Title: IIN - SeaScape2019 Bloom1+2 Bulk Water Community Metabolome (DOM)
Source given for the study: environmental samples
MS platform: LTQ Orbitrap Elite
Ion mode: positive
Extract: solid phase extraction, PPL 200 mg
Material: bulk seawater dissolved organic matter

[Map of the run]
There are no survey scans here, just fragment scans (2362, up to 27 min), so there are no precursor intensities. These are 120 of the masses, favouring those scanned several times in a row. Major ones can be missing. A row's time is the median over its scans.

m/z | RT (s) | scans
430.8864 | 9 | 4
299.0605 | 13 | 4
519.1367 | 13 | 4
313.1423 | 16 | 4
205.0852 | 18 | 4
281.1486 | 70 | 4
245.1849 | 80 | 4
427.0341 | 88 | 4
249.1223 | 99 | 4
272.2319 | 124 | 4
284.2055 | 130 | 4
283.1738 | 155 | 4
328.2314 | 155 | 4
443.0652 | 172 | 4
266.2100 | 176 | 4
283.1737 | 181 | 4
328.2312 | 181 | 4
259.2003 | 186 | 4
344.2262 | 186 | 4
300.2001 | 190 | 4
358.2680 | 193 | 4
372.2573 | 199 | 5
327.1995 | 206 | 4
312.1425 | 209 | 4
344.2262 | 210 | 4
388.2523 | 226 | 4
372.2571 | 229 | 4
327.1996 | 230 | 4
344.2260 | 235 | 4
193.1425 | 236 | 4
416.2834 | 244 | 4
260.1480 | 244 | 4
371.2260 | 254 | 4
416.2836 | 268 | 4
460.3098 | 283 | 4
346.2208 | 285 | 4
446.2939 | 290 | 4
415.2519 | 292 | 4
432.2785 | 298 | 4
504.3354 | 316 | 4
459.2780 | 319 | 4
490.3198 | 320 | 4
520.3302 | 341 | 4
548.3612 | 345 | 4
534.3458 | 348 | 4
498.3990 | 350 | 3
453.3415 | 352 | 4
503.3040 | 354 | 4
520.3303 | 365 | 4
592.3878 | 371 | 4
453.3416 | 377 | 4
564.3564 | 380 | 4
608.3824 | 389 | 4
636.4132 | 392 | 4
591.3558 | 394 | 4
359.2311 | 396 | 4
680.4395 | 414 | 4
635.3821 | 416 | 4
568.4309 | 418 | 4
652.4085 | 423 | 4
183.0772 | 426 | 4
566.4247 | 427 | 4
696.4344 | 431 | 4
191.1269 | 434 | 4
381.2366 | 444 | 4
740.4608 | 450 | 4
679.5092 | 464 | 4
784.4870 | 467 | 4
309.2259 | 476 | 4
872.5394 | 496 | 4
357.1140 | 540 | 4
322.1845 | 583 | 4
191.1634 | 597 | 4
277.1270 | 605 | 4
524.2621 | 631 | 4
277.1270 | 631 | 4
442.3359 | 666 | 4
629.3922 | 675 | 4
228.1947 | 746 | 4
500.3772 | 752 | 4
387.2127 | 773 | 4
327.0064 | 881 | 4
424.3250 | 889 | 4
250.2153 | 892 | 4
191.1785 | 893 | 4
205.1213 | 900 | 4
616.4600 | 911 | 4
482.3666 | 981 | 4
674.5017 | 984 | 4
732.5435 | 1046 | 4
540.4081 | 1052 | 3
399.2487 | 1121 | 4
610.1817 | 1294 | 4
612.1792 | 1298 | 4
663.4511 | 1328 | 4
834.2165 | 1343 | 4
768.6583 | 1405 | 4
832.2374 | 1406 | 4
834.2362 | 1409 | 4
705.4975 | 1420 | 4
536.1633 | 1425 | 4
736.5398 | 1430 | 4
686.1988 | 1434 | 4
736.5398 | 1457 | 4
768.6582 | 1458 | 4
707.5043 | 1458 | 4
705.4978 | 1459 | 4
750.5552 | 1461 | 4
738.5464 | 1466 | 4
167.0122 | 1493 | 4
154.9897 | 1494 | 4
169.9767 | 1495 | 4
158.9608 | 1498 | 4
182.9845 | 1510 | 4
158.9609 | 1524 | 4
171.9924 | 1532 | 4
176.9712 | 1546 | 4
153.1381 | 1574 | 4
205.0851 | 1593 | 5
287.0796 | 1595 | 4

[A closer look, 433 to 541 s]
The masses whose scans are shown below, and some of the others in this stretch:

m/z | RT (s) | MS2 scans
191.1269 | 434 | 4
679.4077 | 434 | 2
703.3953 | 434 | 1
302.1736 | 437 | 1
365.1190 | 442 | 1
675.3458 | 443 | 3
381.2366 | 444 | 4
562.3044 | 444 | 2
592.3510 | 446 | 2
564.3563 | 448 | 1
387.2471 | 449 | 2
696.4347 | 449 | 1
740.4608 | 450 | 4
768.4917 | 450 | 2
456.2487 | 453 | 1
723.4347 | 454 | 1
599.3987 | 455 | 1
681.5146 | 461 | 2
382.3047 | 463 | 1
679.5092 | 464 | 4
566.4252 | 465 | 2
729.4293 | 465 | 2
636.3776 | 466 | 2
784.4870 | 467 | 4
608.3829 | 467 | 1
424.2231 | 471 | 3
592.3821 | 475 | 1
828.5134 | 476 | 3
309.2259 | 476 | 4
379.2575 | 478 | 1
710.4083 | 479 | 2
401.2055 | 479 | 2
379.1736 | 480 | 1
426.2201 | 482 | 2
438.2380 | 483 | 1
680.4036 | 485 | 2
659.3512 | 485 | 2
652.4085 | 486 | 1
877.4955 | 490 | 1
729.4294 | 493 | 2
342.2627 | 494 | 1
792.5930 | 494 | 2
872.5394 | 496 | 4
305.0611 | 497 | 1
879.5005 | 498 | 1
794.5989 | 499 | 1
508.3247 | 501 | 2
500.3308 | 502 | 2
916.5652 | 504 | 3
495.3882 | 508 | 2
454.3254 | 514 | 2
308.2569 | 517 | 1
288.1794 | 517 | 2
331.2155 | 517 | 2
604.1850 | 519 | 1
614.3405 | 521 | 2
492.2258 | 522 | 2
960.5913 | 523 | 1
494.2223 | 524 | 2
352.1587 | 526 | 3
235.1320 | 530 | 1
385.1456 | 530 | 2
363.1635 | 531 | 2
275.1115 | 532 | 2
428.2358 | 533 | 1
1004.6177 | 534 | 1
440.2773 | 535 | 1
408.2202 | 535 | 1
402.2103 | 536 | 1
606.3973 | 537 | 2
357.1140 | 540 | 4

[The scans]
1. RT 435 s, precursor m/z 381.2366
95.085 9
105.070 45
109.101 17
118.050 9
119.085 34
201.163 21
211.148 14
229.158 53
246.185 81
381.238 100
Formula only (level 4): C20H32N2O5, [M+H]+.
Fragment ions: 381.238 precursor; 246.185 C16H24NO+; 229.158 C16H21O+; 201.163 C15H21+; 119.085 C9H11+; 118.050 C4H8NO3+; 109.101 C8H13+; 105.070 C8H9+; 95.085 C7H11+

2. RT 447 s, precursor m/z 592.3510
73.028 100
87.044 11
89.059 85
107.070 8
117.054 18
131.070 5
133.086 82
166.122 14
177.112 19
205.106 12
Ion C25H54NO14+, likely [M+NH4]+ of C25H50O14; structure open.
Fragment ions: 205.106 C9H17O5+; 177.112 C8H17O4+; 166.122 C10H16NO+; 133.086 C6H13O3+; 131.070 C6H11O3+; 117.054 C5H9O3+; 107.070 C4H11O3+; 89.059 C4H9O2+; 87.044 C4H7O2+; 73.028 C3H5O2+
Ranked candidates for C25H50O14 [M+NH4]+: O=COCCOCCOCCOCCOCCOCCOCCOCCOCCOCCOCCOCCO (in silico) (0.19); COC(=O)COCCOCCOCCOCCOCCOCCOCCOCCOCCOCCOCCO (0.05); O=C(O)CCOCCOCCOCCOCCOCCOCCOCCOCCOCCOCCOCCO (0.04); something else (0.72)

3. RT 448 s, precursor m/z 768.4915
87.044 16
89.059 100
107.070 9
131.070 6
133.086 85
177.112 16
Ion C34H74NO17+, likely [M+NH4]+ of C34H70O17; structure open. Likely class: Organooxygen compounds.
Fragment ions: 177.112 C8H17O4+; 133.086 C6H13O3+; 131.070 C6H11O3+; 107.070 C4H11O3+; 89.059 C4H9O2+; 87.044 C4H7O2+
Ranked candidates for C34H70O17 [M+NH4]+: CCC(CO)(COCCOCCOCCOCCOCCOCCOCCO)COCCOCCOCCOCCOCCOCCOCCO (in silico) (0.07); CCC(COCCOCCOCCOCCO)(COCCOCCOCCOCCOCCO)COCCOCCOCCOCCOCCO (in silico) (0.04); something else (0.89)

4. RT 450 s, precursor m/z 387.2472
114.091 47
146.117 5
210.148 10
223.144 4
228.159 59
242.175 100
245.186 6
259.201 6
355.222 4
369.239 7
Ion C19H35N2O6+, likely [M+H]+ of C19H34N2O6; structure open.
Fragment ions: 355.222 C18H31N2O5+ (loss of CH4O); 259.201 C13H27N2O3+; 245.186 C12H25N2O3+; 242.175 C13H24NO3+; 228.159 C12H22NO3+; 223.144 C12H19N2O2+; 210.148 C12H20NO2+; 146.117 C7H16NO2+; 114.091 C6H12NO+
Ranked candidates for C19H34N2O6 [M+H]+: COC(=O)CCCCCNC(=O)CCCCCNC(=O)CCCCC(=O)O (in silico) (0.16); something else (0.84)

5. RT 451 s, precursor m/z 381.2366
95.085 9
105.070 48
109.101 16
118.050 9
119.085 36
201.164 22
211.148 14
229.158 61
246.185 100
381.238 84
Ion C20H33N2O5+; neutral C20H32N2O5, RDBE 6; structure open.
Fragment ions: 381.238 precursor; 246.185 C16H24NO+; 229.158 C16H21O+; 201.164 C15H21+; 119.085 C9H11+; 118.050 C4H8NO3+; 109.101 C8H13+; 105.070 C8H9+; 95.085 C7H11+

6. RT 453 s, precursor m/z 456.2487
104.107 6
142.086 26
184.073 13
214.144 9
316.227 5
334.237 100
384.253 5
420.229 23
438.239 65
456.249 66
Mass differences fit H2O to 438.239, 2 H2O to 420.229. Tentative formulas, best first: C23H39NO6P+, score 0.85; C28H35NNaO3+, score 0.12. The first would be C23H38NO6P as [M+H]+. Under C23H39NO6P+: assigned ions: 438.239 C23H37NO5P+, 420.229 C23H35NO4P+, 334.237 C20H32NO3+, 316.227 C20H30NO2+, 214.144 C11H20NO3+, 184.073 C5H15NO4P+, 142.086 C7H12NO2+, 104.107 C5H14NO+. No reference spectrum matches.

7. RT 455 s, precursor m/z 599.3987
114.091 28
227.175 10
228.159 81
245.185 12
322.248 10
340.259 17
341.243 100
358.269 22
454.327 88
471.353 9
[M+H]+ of C30H54N4O8; best candidate, uncertain: O=C(O)CCCCCNC(=O)CCCCCNC(=O)CCCCCNC(=O)CCCCCNC(=O)CCCCC(=O)O.
Fragment ions: 471.353 C24H47N4O5+; 454.327 C24H44N3O5+; 358.269 C18H36N3O4+; 341.243 C18H33N2O4+; 340.259 C18H34N3O3+; 322.248 C18H32N3O2+; 245.185 C12H25N2O3+; 228.159 C12H22NO3+; 227.175 C12H23N2O2+; 114.091 C6H12NO+
Ranked candidates for C30H54N4O8 [M+H]+: O=C(O)CCCCCNC(=O)CCCCCNC(=O)CCCCCNC(=O)CCCCCNC(=O)CCCCC(=O)O (0.51); something else (0.49)

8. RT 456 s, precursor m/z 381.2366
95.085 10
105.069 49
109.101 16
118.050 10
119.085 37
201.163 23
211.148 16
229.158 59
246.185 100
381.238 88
Ion C20H33N2O5+; neutral C20H32N2O5, RDBE 6; structure open.
Fragment ions: 381.238 precursor; 246.185 C16H24NO+; 229.158 C16H21O+; 201.163 C15H21+; 119.085 C9H11+; 118.050 C4H8NO3+; 109.101 C8H13+; 105.069 C8H9+; 95.085 C7H11+

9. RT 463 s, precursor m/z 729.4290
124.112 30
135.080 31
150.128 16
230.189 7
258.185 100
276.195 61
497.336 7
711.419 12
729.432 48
Mass differences fit H2O to 711.419. Tentative formulas, best first: C40H61N2O10+, score 0.61. The first would be C40H60N2O10 as [M+H]+. Under C40H61N2O10+: fragment formulas: 711.419 C40H59N2O9+, 497.336 C30H45N2O4+, 276.195 C17H26NO2+, 258.185 C17H24NO+, 230.189 C16H24N+, 150.128 C10H16N+, 135.080 C9H11O+, 124.112 C8H14N+. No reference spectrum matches.

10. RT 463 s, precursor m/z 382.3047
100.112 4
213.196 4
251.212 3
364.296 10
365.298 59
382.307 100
Mass differences fit H2O to 364.296. By mass alone: 100.112 C6H14N+. No formula scored well. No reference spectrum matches.

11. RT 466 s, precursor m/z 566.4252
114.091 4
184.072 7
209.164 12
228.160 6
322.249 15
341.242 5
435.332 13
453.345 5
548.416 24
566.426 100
Mass differences fit H2O to 548.416. By mass alone: 114.091 C6H12NO+. No formula scored well. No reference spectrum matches.

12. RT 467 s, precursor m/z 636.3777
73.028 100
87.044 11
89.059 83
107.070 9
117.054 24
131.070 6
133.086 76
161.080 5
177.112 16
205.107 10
Ion C27H58NO15+, likely [M+NH4]+ of C27H54O15; structure open. Likely class: Carboxylic acids and derivatives.
Fragment ions: 205.107 C9H17O5+; 177.112 C8H17O4+; 161.080 C7H13O4+; 133.086 C6H13O3+; 131.070 C6H11O3+; 117.054 C5H9O3+; 107.070 C4H11O3+; 89.059 C4H9O2+; 87.044 C4H7O2+; 73.028 C3H5O2+
Ranked candidates for C27H54O15 [M+NH4]+: O=C(O)CCOCCOCCOCCOCCOCCOCCOCCOCCOCCOCCOCCOCCO (0.16); O=COCCOCCOCCOCCOCCOCCOCCOCCOCCOCCOCCOCCOCCO (in silico) (0.11); COC(=O)COCCOCCOCCOCCOCCOCCOCCOCCOCCOCCOCCOCCO (0.07); something else (0.66)

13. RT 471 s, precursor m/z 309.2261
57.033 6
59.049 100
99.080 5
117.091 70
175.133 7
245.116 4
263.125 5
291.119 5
Ion C15H33O6+, likely [M+H]+ of C15H32O6; structure open.
Fragment ions: 175.133 C9H19O3+; 117.091 C6H13O2+; 99.080 C6H11O+; 59.049 C3H7O+; 57.033 C3H5O+

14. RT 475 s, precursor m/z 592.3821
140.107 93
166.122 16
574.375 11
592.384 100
By mass alone: 166.122 C10H16NO+, 140.107 C8H14NO+. No formula scored well. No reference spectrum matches.

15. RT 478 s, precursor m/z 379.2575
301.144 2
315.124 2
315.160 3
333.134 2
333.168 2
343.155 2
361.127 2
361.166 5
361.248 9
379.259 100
Mass differences fit H2O to 361.248. No formula scored well. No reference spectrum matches.

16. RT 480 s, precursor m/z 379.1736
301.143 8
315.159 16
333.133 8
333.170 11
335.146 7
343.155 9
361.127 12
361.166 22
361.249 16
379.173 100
Ion formula C20H27O7+; adduct and structure open.
Fragment ions: 379.173 precursor; 333.133 C18H21O6+ (loss of C2H6O); 315.159 C19H23O4+ (loss of CH2O2 + H2O); 301.143 C18H21O4+ (loss of C2H6O3)

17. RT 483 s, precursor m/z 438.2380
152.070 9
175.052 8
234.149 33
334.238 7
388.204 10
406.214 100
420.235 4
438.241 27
Mass differences fit CH4O to 406.214. By mass alone: 152.070 C8H10NO2+. Tentative formulas, best first: C23H37NO5P+, score 0.17. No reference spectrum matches.

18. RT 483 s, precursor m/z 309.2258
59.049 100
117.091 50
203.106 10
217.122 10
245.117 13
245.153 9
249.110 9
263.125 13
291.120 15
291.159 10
[M+H]+ of C15H32O6; probably PPG (5), CC(O)COC(C)COC(C)COC(C)COC(C)CO or a near isomer.
Fragment ions: 117.091 C6H13O2+; 59.049 C3H7O+
Ranked candidates for C15H32O6 [M+H]+: PPG (5), CC(O)COC(C)COC(C)COC(C)COC(C)CO (0.43); CC(O)COC(C)COCC(C)OCC(C)OCC(C)O (0.17); CC(O)COCC(C)OC(C)COCC(C)OC(C)CO (0.03); something else (0.37)

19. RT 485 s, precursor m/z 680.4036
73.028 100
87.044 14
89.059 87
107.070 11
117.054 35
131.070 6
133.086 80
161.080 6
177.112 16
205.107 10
Ion C29H62NO16+, likely [M+NH4]+ of C29H58O16; structure open.
Fragment ions: 205.107 C9H17O5+; 177.112 C8H17O4+; 161.080 C7H13O4+; 133.086 C6H13O3+; 131.070 C6H11O3+; 117.054 C5H9O3+; 107.070 C4H11O3+; 89.059 C4H9O2+; 87.044 C4H7O2+; 73.028 C3H5O2+
Ranked candidates for C29H58O16 [M+NH4]+: O=COCCOCCOCCOCCOCCOCCOCCOCCOCCOCCOCCOCCOCCOCCO (in silico) (0.18); O=C(O)CCOCCOCCOCCOCCOCCOCCOCCOCCOCCOCCOCCOCCOCCO (0.07); COC(=O)COCCOCCOCCOCCOCCOCCOCCOCCOCCOCCOCCOCCOCCO (0.04); something else (0.71)

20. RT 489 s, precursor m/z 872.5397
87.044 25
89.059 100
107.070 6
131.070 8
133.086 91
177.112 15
Ion C38H82NO20+, likely [M+NH4]+ of C38H78O20; structure open.
Fragment ions: 177.112 C8H17O4+; 133.086 C6H13O3+; 131.070 C6H11O3+; 107.070 C4H11O3+; 89.059 C4H9O2+; 87.044 C4H7O2+
Ranked candidates for C38H78O20 [M+NH4]+: OCCOCCOCCOCCOCCOCCOCCOCCOCCOCCOCCOCCOCCOCCOCCOCCOCCOCCOCCO (0.61); something else (0.39)

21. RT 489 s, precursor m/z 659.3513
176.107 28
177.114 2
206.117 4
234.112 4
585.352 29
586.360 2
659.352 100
Mass differences fit C2H2O3 to 585.352. Tentative formulas, best first: C35H51N2O10+, score 0.20. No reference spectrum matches.

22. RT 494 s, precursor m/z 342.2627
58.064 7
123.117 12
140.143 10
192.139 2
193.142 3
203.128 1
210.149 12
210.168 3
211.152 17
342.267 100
By mass alone: 140.143 C9H18N+, 123.117 C9H15+. No formula scored well. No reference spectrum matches.

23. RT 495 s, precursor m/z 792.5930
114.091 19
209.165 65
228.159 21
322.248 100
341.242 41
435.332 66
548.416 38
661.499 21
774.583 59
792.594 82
Mass differences fit H2O to 774.583. By mass alone: 114.091 C6H12NO+. No formula scored well. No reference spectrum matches.

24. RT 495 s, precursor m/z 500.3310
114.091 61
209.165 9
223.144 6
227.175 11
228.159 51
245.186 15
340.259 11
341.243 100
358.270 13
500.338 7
Ion C25H46N3O7+, likely [M+H]+ of C25H45N3O7; structure open.
Fragment ions: 500.338 precursor; 358.270 C18H36N3O4+; 341.243 C18H33N2O4+; 340.259 C18H34N3O3+; 245.186 C12H25N2O3+; 228.159 C12H22NO3+; 227.175 C12H23N2O2+; 223.144 C12H19N2O2+; 209.165 C12H21N2O+; 114.091 C6H12NO+
Ranked candidates for C25H45N3O7 [M+H]+: COC(=O)CCCCC(=O)NCCCCCC(=O)NCCCCCC(=O)NCCCCCC(=O)O (in silico) (0.13); something else (0.87)

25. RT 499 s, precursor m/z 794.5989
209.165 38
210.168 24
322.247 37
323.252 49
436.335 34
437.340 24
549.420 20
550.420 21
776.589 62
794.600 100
Mass differences fit H2O to 776.589. No formula scored well. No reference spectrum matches.

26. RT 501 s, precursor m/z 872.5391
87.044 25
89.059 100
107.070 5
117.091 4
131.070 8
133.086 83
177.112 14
Ion C38H82NO20+, likely [M+NH4]+ of C38H78O20; structure open.
Fragment ions: 177.112 C8H17O4+; 133.086 C6H13O3+; 131.070 C6H11O3+; 117.091 C6H13O2+; 107.070 C4H11O3+; 89.059 C4H9O2+; 87.044 C4H7O2+
Ranked candidates for C38H78O20 [M+NH4]+: OCCOCCOCCOCCOCCOCCOCCOCCOCCOCCOCCOCCOCCOCCOCCOCCOCCOCCOCCO (0.61); something else (0.39)

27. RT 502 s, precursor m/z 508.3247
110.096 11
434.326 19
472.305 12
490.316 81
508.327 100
Ion formula C28H46NO7+; adduct and structure open.
Fragment ions: 508.327 precursor; 490.316 C28H44NO6+ (loss of H2O); 472.305 C28H42NO5+ (loss of 2 H2O); 434.326 C26H44NO4+ (loss of C2H2O3); 110.096 C7H12N+

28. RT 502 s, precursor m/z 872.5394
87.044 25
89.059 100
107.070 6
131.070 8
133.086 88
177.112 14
Ion C38H82NO20+, likely [M+NH4]+ of C38H78O20; structure open.
Fragment ions: 177.112 C8H17O4+; 133.086 C6H13O3+; 131.070 C6H11O3+; 107.070 C4H11O3+; 89.059 C4H9O2+; 87.044 C4H7O2+
Ranked candidates for C38H78O20 [M+NH4]+: OCCOCCOCCOCCOCCOCCOCCOCCOCCOCCOCCOCCOCCOCCOCCOCCOCCOCCOCCO (0.61); something else (0.39)

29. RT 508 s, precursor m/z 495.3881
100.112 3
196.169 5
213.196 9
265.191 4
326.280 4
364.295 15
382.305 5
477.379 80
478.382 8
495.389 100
Ion C27H51N4O4+, likely [M+H]+ of C27H50N4O4; structure open. Likely class: Lactams.
Fragment ions: 495.389 precursor; 477.379 C27H49N4O3+ (loss of H2O); 382.305 C21H40N3O3+; 364.295 C21H38N3O2+; 326.280 C18H36N3O2+; 265.191 C15H25N2O2+; 213.196 C12H25N2O+; 196.169 C12H22NO+; 100.112 C6H14N+

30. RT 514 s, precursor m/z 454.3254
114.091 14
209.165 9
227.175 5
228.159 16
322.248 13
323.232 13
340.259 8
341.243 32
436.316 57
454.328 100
Ion C24H44N3O5+, likely [M+H]+ of C24H43N3O5; structure open.
Fragment ions: 454.328 precursor; 436.316 C24H42N3O4+ (loss of H2O); 341.243 C18H33N2O4+; 340.259 C18H34N3O3+; 323.232 C18H31N2O3+; 322.248 C18H32N3O2+; 228.159 C12H22NO3+; 227.175 C12H23N2O2+; 209.165 C12H21N2O+; 114.091 C6H12NO+
Ranked candidates for C24H43N3O5 [M+H]+: O=C1CCCCCNC(=O)CCCCCOC(=O)CCCCCNC(=O)CCCCCN1 (in silico) (0.19); something else (0.81)

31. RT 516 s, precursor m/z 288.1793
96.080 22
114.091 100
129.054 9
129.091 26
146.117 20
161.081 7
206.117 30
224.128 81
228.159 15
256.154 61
Ion C14H26NO5+, likely [M+H]+ of C14H25NO5; structure open.
Fragment ions: 256.154 C13H22NO4+ (loss of CH4O); 228.159 C12H22NO3+ (loss of C2H4O2); 224.128 C12H18NO3+; 206.117 C12H16NO2+; 161.081 C7H13O4+; 146.117 C7H16NO2+; 129.091 C7H13O2+; 129.054 C6H9O3+; 114.091 C6H12NO+; 96.080 C6H10N+
Ranked candidates for C14H25NO5 [M+H]+: COC(=O)CCCCCNC(=O)CCCCCC(=O)O (in silico) (0.10); COC(=O)CCCCCNC(=O)CCCCC(=O)OC (in silico) (0.05); something else (0.85)

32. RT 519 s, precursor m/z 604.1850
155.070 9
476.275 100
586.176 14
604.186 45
Mass differences fit H2O to 586.176. By mass alone: 155.070 C8H11O3+. No formula scored well. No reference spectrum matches.

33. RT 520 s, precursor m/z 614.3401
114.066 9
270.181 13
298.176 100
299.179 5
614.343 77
By mass alone: 114.066 C4H8N3O+. Tentative formulas, best first: C33H48N3O8+, score 0.23. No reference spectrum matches.

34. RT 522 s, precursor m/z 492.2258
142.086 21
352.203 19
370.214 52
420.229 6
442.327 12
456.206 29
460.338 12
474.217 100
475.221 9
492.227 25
Mass differences fit H2O to 474.217, 2 H2O to 456.206. By mass alone: 142.086 C7H12NO2+. No formula scored well. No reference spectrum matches.

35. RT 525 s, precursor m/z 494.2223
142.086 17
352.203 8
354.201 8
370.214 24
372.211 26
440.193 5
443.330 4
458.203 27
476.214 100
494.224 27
Mass differences fit H2O to 476.214, 2 H2O to 458.203. By mass alone: 142.086 C7H12NO2+. No formula scored well. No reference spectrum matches.

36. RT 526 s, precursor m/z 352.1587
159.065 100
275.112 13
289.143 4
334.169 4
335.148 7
[M+NH4]+ of C14H22O9; a weak lead is [2-acetyloxy-3-(2,3-diacetyloxypropoxy)propyl] acetate, CC(=O)OCC(COCC(COC(C)=O)OC(C)=O)OC(C)=O or something close to it.
Fragment ions: 275.112 C12H19O7+ (loss of C2H7NO2); 159.065 C7H11O4+
Ranked candidates for C14H22O9 [M+NH4]+: [2-acetyloxy-3-(2,3-diacetyloxypropoxy)propyl] acetate, CC(=O)OCC(COCC(COC(C)=O)OC(C)=O)OC(C)=O (0.34); CC(=O)OCC(COC(C)=O)OC(COC(C)=O)COC(C)=O (0.17); CC(=O)OCC(COC(C)=O)OCC(COC(C)=O)OC(C)=O (0.07); something else (0.42)

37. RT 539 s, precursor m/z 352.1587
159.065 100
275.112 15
Ion C14H26NO9+, likely [M+NH4]+ of C14H22O9; structure open.
Fragment ions: 275.112 C12H19O7+ (loss of C2H7NO2); 159.065 C7H11O4+
Ranked candidates for C14H22O9 [M+NH4]+: [2-acetyloxy-3-(2,3-diacetyloxypropoxy)propyl] acetate, CC(=O)OCC(COCC(COC(C)=O)OC(C)=O)OC(C)=O (0.45); CC(=O)OCC(COC(C)=O)OC(COC(C)=O)COC(C)=O (0.13); CC(=O)OCC(COC(C)=O)OCC(COC(C)=O)OC(C)=O (0.09); something else (0.33)

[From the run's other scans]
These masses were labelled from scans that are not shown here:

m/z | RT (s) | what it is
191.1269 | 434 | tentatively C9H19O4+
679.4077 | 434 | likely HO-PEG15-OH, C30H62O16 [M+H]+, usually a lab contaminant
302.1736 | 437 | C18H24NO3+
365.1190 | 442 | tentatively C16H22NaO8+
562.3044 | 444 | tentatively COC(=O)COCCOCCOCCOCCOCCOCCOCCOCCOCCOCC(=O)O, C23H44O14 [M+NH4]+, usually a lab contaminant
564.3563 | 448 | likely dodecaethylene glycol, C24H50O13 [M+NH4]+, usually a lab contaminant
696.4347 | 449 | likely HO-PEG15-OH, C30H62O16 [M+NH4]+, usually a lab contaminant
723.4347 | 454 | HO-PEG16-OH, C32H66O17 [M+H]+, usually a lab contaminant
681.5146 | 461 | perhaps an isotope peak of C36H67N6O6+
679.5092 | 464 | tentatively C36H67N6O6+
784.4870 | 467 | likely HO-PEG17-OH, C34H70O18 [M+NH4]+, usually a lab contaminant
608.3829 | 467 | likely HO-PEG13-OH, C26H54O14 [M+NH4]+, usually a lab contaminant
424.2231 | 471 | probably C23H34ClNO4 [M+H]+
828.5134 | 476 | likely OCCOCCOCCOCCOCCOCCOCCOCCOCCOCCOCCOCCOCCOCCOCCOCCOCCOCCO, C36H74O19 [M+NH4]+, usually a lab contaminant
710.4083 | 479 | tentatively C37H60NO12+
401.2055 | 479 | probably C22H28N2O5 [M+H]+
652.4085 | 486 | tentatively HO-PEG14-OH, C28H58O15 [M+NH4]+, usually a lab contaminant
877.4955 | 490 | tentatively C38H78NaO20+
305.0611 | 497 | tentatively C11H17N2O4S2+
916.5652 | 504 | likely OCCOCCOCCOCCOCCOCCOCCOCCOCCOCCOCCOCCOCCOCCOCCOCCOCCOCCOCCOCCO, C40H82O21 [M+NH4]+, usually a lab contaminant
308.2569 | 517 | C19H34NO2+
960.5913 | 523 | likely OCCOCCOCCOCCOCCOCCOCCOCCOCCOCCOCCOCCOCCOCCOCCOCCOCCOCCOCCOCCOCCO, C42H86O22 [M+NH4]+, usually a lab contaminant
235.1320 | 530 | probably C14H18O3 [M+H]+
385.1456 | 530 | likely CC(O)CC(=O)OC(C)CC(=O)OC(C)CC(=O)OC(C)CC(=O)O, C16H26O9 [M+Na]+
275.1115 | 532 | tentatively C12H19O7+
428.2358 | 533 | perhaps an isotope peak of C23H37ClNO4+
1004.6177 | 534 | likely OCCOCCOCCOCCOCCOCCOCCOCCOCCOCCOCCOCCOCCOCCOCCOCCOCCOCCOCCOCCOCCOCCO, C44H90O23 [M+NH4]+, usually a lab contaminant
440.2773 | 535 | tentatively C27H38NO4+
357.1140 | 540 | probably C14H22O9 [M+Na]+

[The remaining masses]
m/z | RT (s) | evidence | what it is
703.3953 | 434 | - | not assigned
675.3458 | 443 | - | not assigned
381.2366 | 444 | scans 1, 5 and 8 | probably C20H32N2O5 [M+H]+
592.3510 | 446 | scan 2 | probably C25H50O14 [M+NH4]+, in a PEG-type series, so probably a contaminant
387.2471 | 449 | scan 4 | probably C19H34N2O6 [M+H]+
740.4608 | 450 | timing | probably [M+NH4]+ of the molecule that gives 723.4347 (HO-PEG16-OH), usually a lab contaminant
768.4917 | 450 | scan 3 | probably C34H70O17 [M+NH4]+, in a PEG-type series, so probably a contaminant
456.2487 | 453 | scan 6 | not assigned
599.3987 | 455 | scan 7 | tentatively O=C(O)CCCCCNC(=O)CCCCCNC(=O)CCCCCNC(=O)CCCCCNC(=O)CCCCC(=O)O, C30H54N4O8 [M+H]+, usually a lab contaminant
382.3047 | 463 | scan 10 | not assigned
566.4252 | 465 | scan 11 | not assigned
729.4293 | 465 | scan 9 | not assigned
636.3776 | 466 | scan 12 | probably C27H54O15 [M+NH4]+, in a PEG-type series, so probably a contaminant
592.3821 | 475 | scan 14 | not assigned
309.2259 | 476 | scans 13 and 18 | likely PPG (5) or an isomer, C15H32O6 [M+H]+, usually a lab contaminant
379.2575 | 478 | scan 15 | not assigned
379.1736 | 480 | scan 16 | C20H27O7+
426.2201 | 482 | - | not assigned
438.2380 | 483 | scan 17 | not assigned
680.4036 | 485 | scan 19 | probably C29H58O16 [M+NH4]+, in a PEG-type series, so probably a contaminant
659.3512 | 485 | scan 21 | not assigned
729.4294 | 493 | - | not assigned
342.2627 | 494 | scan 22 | not assigned
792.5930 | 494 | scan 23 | not assigned
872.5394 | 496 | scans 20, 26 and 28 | probably C38H78O20 [M+NH4]+, in a PEG-type series, so probably a contaminant
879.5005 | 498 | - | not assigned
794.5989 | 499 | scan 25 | not assigned
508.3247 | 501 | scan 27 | C28H46NO7+
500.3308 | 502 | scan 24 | probably C25H45N3O7 [M+H]+
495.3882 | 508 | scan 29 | probably C27H50N4O4 [M+H]+
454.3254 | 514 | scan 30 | probably C24H43N3O5 [M+H]+
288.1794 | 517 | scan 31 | probably C14H25NO5 [M+H]+
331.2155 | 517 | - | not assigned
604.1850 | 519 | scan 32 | not assigned
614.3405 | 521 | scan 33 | not assigned
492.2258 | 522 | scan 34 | not assigned
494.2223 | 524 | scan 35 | not assigned
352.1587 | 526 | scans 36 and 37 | tentatively [2-acetyloxy-3-(2,3-diacetyloxypropoxy)propyl] acetate or an isomer, C14H22O9 [M+NH4]+
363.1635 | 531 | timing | probably [M+H]+ of the molecule that gives 385.1456 (C16H26O9)
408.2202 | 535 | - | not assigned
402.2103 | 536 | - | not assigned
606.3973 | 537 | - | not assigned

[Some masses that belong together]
- At 454 s, 2 masses probably come from one molecule, HO-PEG16-OH (C32H66O17), usually a lab contaminant: 723.4347 [M+H]+ and 740.4608 [M+NH4]+.
- At 530 s, 2 masses probably come from one molecule, likely CC(O)CC(=O)OC(C)CC(=O)OC(C)CC(=O)OC(C)CC(=O)O (C16H26O9): 385.1456 [M+Na]+ and 363.1635 [M+H]+.